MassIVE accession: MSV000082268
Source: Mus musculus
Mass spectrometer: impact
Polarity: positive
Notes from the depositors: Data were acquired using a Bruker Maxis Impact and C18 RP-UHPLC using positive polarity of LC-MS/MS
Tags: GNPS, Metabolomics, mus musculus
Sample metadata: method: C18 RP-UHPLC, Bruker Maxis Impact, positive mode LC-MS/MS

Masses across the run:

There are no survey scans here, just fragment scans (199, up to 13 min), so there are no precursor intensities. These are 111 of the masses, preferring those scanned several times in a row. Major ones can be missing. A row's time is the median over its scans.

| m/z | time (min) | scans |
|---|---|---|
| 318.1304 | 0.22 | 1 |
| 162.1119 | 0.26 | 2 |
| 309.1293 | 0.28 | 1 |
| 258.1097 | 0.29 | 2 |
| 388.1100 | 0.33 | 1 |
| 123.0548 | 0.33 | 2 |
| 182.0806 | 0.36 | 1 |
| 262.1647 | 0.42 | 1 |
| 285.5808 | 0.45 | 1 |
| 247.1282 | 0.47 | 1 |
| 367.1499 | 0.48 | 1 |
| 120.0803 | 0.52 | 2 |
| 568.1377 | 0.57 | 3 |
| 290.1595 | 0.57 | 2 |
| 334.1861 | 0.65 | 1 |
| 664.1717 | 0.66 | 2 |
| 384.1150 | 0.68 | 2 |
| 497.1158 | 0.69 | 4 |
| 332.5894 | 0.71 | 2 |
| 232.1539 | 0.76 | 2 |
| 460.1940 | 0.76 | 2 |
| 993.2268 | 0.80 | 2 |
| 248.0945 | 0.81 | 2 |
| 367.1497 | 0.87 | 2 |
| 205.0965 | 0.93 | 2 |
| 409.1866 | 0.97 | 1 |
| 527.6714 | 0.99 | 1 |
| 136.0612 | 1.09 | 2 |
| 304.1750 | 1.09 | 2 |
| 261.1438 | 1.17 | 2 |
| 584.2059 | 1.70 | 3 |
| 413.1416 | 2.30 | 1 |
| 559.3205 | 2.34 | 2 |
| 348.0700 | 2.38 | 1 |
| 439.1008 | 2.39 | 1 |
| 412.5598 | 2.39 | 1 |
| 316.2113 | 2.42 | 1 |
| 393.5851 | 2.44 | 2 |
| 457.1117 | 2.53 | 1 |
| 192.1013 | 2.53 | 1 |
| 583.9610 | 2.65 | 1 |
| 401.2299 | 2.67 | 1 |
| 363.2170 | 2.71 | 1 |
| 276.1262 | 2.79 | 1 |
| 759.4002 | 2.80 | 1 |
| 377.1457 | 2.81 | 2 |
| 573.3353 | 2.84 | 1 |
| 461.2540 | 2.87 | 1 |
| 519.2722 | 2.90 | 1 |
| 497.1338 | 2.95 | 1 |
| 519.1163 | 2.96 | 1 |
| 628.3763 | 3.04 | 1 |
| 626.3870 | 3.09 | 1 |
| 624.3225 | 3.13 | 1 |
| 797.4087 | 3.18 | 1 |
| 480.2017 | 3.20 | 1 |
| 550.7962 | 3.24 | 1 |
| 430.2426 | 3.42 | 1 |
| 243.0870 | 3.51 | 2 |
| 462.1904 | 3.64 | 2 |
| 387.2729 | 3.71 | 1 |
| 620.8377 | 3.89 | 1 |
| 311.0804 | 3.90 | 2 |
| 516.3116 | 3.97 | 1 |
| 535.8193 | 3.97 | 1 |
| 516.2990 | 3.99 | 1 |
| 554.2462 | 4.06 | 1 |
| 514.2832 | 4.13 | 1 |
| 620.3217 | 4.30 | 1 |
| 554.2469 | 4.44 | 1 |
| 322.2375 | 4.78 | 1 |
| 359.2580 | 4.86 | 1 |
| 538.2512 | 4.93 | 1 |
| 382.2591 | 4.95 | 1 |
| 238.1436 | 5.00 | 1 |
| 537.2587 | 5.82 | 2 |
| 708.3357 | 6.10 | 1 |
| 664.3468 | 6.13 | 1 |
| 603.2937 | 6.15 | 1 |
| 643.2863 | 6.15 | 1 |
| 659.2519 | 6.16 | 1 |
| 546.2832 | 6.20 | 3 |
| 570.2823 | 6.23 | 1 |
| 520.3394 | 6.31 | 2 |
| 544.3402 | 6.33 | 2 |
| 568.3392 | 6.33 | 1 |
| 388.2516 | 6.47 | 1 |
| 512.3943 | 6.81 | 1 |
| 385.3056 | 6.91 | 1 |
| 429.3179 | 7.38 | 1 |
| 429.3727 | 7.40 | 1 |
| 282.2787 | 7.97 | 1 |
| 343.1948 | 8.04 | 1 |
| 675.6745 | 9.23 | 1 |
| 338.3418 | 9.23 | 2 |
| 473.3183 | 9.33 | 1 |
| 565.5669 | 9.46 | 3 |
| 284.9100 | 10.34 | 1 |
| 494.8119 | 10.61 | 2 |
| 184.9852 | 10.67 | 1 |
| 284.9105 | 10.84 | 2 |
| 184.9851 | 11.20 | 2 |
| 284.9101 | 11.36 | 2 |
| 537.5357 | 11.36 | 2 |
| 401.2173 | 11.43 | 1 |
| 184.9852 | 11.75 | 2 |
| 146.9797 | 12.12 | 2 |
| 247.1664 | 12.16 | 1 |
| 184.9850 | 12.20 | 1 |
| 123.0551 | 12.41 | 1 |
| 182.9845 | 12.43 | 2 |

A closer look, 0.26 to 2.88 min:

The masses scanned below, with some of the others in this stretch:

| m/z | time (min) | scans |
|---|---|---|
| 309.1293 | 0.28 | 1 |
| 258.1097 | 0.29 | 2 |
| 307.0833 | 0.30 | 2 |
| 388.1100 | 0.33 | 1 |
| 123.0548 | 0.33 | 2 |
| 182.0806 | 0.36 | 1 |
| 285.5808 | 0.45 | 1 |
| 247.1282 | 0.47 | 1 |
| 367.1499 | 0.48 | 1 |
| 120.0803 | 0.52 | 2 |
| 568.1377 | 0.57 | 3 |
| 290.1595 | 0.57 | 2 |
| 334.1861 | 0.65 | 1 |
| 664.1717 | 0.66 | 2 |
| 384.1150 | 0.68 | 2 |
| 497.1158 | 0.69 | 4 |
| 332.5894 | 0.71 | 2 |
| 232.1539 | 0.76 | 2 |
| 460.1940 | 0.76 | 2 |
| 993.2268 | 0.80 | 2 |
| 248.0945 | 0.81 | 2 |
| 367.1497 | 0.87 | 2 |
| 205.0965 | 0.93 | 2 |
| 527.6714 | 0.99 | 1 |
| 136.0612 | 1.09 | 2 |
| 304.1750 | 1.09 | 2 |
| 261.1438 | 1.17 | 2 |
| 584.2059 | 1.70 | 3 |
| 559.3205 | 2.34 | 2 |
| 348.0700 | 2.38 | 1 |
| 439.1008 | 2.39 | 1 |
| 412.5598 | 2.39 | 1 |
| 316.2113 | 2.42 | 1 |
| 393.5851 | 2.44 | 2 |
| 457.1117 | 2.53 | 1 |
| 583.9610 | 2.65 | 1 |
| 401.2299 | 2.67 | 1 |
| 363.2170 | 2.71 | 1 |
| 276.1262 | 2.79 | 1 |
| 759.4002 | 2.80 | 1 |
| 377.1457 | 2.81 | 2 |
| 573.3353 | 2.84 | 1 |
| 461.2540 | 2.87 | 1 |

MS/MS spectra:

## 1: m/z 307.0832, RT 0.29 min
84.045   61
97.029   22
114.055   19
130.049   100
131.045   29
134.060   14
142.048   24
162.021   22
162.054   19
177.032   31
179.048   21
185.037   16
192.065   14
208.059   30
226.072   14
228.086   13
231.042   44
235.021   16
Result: By mass alone: 114.055 C5H8NO2+, 97.029 C5H5O2+, 84.045 C4H6NO+. Often a marker: 84.045 (glutamate or glutamine fragment); isomers are possible.

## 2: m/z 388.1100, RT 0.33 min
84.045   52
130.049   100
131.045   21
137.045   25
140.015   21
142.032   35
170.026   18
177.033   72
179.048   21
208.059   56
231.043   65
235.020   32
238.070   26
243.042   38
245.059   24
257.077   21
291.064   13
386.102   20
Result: By mass alone: 130.049 C5H8NO3+, 84.045 C4H6NO+. Often a marker: 84.045 (glutamate or glutamine fragment); isomers are possible.

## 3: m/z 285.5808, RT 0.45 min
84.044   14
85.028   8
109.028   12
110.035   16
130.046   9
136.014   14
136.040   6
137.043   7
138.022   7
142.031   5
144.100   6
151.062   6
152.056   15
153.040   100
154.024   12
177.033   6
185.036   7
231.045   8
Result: By mass alone: 85.028 C4H5O2+, 84.044 C4H6NO+.

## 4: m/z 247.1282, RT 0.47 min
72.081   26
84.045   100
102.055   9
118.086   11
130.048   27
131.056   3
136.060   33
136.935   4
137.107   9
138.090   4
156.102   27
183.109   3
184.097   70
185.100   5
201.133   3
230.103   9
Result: Neutral losses: C5H7NO3 to 118.086. [M+H]+ of C10H18N2O5; best candidate, uncertain: gamma-glutamylvaline, CC(C)C(NC(=O)CCC(N)C(=O)O)C(=O)O. Estimated probability 0.55. Class: Carboxylic acids and derivatives.
Possible structures for C10H18N2O5 [M+H]+ (probability):
- gamma-glutamylvaline, CC(C)C(NC(=O)CCC(N)C(=O)O)C(=O)O, p=55%
- 2-amino-5-[[(1S)-1-carboxybutyl]amino]-5-oxopentanoic acid, CCCC(NC(=O)CCC(N)C(=O)O)C(=O)O, p=4%
- H-glu-val-oh, CC(C)C(NC(=O)C(N)CCC(=O)O)C(=O)O, p=3%
- something else, p=38%

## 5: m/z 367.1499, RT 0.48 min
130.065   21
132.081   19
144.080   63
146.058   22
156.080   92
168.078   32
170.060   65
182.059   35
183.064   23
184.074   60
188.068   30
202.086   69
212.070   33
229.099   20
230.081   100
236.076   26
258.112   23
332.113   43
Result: Neutral losses: H2O + NH3 to 332.113. By mass alone: 156.080 C11H10N+, 144.080 C10H10N+, 132.081 C9H10N+, 130.065 C9H8N+. Often a marker: 130.065 (indole methylene); isomers are possible. Formula candidates: C17H23N2O7+ 0.81. If right, neutral C17H22N2O7, [M+H]+.

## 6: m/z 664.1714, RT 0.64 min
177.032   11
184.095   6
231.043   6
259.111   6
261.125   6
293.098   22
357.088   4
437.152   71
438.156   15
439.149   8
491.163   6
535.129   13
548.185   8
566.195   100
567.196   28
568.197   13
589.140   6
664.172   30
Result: Neutral losses: H3PO4 to 566.195, C5H7NO3 to 535.129.

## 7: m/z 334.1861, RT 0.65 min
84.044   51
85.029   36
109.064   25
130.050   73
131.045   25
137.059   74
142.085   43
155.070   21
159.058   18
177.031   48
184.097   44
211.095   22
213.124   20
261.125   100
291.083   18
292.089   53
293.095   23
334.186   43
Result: The ion is C15H28NO7+. A better scan would help confirm this.

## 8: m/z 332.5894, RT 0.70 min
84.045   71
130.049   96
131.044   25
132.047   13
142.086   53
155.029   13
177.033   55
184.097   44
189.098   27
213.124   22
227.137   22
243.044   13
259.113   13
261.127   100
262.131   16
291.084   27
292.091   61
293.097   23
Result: By mass alone: 130.049 C5H8NO3+, 84.045 C4H6NO+. Often a marker: 84.045 (glutamate or glutamine fragment); isomers are possible.

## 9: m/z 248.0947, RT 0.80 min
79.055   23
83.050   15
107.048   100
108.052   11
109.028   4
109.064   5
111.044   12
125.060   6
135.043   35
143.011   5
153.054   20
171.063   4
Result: Assigned product ions: 107.048 C7H7O+, 79.055 C6H7+. Ion formula probably C10H18NO4S+. Estimated probability 0.77.

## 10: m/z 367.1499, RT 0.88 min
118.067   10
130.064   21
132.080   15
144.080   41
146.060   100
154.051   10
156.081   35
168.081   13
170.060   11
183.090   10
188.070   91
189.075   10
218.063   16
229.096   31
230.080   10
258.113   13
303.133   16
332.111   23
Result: Neutral losses: H2O + NH3 to 332.111, CH2O2 + H2O to 303.133. [M+H]+ of C17H22N2O7, probably 1-beta-D-Glucopyranosyl-L-tryptophan, NC(Cc1cn(C2OC(CO)C(O)C(O)C2O)c2ccccc12)C(=O)O. Estimated probability 0.71. Class: Nucleoside and nucleotide analogues.
Possible structures for C17H22N2O7 [M+H]+ (probability):
- 1-beta-D-Glucopyranosyl-L-tryptophan, NC(Cc1cn(C2OC(CO)C(O)C(O)C2O)c2ccccc12)C(=O)O, p=71%
- Tryptophan 2-C-mannoside, NC(Cc1c(C2OC(CO)C(O)C(O)C2O)[nH]c2ccccc12)C(=O)O, p=9%
- something else, p=20%

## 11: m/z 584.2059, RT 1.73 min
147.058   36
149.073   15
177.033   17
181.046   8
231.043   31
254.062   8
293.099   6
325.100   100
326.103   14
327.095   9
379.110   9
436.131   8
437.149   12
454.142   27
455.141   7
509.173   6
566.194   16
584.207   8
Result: Neutral losses: H2O to 566.194. Assigned product ions: 454.142 C15H28N5O7S2+, 147.058 C5H11N2OS+. Ion formula probably C21H38N5O10S2+. Estimated probability 0.52.

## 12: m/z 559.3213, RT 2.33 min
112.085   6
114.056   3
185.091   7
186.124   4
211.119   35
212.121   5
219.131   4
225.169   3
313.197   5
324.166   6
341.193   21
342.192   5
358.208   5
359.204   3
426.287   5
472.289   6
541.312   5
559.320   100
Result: C23H43N8O8+; most likely C23H42N8O8 as [M+H]+. No structure assigned. Estimated probability 0.74.

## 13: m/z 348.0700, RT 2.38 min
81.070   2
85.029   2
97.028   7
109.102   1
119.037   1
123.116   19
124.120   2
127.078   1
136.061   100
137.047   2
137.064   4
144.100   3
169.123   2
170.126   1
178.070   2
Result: [M+H]+ of C10H14N5O7P, probably adenosine 5'-monophosphate, Nc1ncnc2c1ncn2C1OC(COP(=O)(O)O)C(O)C1O. Estimated probability 0.77. Class: Purine nucleotides.
Possible structures for C10H14N5O7P [M+H]+ (probability):
- adenosine 5'-monophosphate, Nc1ncnc2c1ncn2C1OC(COP(=O)(O)O)C(O)C1O, p=77%
- 2'-Adenylic acid, Nc1ncnc2c1ncn2C1OC(CO)C(O)C1OP(=O)(O)O, p=5%
- 3'-AMP, Nc1ncnc2c1ncn2C1OC(CO)C(OP(=O)(O)O)C1O, p=4%
- 7-(5-O-phosphono-ribofuranosyl)-7H-purin-2-amine, N=c1nc2ncn(C3OC(COP(=O)(O)O)C(O)C3O)c2c[nH]1, p=3%
- something else, p=11%

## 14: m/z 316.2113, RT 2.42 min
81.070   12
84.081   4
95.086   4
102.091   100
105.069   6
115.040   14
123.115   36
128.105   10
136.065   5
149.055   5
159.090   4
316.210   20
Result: Assigned ions: 105.069 C8H9+, 102.091 C5H12NO+, 81.070 C6H9+. C16H30NO5+; most likely C16H29NO5 as [M+H]+. No structure assigned. Estimated probability 0.89. Class: Fatty Acyls.
Possible structures for C16H29NO5 [M+H]+ (probability):
- COC(=O)CCC(=O)OCCN1C(C)(C)CC(O)CC1(C)C, p=11%
- CC1(C)CC(OC(=O)CCCC(=O)O)CC(C)(C)N1CCO (in silico), p=3%
- COC(=O)CCC(=O)OC1CC(C)(C)N(CCO)C(C)(C)C1 (in silico), p=3%
- something else, p=83%

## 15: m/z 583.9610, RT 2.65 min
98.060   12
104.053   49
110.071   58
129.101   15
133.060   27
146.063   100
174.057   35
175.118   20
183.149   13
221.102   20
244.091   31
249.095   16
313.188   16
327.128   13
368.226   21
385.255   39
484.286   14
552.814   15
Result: By mass alone: 110.071 C5H8N3+, 98.060 C5H8NO+. Often a marker: 110.071 (histidine immonium); isomers are possible.

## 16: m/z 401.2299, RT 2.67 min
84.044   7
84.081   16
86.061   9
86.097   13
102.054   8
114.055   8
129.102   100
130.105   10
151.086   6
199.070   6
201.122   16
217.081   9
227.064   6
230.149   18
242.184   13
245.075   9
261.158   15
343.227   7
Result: By mass alone: 114.055 C5H8NO2+, 102.054 C4H8NO2+, 86.097 C5H12N+, 84.081 C5H10N+, 84.044 C4H6NO+. Often a marker: 84.081 (lysine or pipecolate immonium); isomers are possible.

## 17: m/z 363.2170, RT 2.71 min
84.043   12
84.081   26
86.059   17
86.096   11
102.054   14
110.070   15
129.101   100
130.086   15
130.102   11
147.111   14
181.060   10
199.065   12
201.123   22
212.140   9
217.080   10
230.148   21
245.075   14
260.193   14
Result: By mass alone: 130.086 C6H12NO2+, 102.054 C4H8NO2+, 86.096 C5H12N+, 84.081 C5H10N+, 84.043 C4H6NO+. Often a marker: 84.081 (lysine or pipecolate immonium); isomers are possible.

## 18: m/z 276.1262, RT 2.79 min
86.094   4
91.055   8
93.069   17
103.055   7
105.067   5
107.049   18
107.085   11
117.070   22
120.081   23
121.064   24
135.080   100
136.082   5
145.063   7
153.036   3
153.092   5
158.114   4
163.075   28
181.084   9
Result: Ion formula probably C12H22NO4S+. Estimated probability 0.66.

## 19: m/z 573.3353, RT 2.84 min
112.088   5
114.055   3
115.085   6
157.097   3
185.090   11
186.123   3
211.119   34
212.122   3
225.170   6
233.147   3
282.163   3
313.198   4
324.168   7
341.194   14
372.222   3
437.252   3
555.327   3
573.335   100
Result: Assigned ions: 313.198 C13H25N6O3+, 225.170 C11H21N4O+, 211.119 C9H15N4O2+, 114.055 C5H8NO2+. C24H45N8O8+; most likely C24H44N8O8 as [M+H]+. No structure assigned. Estimated probability 0.74.

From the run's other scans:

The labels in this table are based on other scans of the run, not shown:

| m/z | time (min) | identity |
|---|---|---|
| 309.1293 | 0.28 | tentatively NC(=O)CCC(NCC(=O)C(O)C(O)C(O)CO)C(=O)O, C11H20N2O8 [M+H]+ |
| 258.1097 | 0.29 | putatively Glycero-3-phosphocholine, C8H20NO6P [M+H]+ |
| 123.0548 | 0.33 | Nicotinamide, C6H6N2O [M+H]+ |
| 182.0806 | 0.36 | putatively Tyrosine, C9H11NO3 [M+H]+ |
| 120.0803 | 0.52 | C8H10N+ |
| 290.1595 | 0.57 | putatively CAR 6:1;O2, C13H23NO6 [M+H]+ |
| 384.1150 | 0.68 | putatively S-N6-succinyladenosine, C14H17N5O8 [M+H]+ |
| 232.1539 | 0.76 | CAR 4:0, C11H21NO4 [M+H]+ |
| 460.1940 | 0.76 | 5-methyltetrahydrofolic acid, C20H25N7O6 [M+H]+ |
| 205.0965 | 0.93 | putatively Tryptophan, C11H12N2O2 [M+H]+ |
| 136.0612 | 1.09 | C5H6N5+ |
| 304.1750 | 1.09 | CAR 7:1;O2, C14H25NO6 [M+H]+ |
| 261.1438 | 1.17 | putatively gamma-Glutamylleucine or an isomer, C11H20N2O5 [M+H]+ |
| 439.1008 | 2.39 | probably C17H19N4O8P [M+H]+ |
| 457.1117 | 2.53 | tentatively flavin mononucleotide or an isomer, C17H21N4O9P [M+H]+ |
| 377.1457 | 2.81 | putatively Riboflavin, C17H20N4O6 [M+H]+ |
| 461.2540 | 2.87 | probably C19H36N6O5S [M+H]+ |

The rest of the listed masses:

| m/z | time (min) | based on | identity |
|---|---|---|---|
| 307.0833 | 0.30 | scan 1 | not assigned |
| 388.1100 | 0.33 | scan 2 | not assigned |
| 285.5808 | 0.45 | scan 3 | not assigned |
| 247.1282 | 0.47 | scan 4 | tentatively gamma-glutamylvaline, C10H18N2O5 [M+H]+ |
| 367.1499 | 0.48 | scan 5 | not assigned |
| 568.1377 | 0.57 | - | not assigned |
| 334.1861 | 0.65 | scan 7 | probably C15H28NO7+ |
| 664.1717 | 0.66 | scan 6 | not assigned |
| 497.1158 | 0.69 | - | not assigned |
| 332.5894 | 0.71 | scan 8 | not assigned |
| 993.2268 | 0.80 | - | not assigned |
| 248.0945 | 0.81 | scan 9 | tentatively C10H18NO4S+ |
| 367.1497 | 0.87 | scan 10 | likely 1-beta-D-Glucopyranosyl-L-tryptophan, C17H22N2O7 [M+H]+ |
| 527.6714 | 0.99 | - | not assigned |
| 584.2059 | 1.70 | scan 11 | tentatively C21H38N5O10S2+ |
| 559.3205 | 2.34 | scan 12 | probably C23H42N8O8 [M+H]+ |
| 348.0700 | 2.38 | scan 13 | likely adenosine 5'-monophosphate, C10H14N5O7P [M+H]+ |
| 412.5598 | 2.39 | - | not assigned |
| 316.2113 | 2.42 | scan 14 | probably C16H29NO5 [M+H]+ |
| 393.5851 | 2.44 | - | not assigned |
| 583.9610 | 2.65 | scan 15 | not assigned |
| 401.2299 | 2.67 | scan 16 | not assigned |
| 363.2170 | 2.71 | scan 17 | not assigned |
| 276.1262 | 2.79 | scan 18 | tentatively C12H22NO4S+ |
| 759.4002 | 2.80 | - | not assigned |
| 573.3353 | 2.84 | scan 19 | probably C24H44N8O8 [M+H]+ |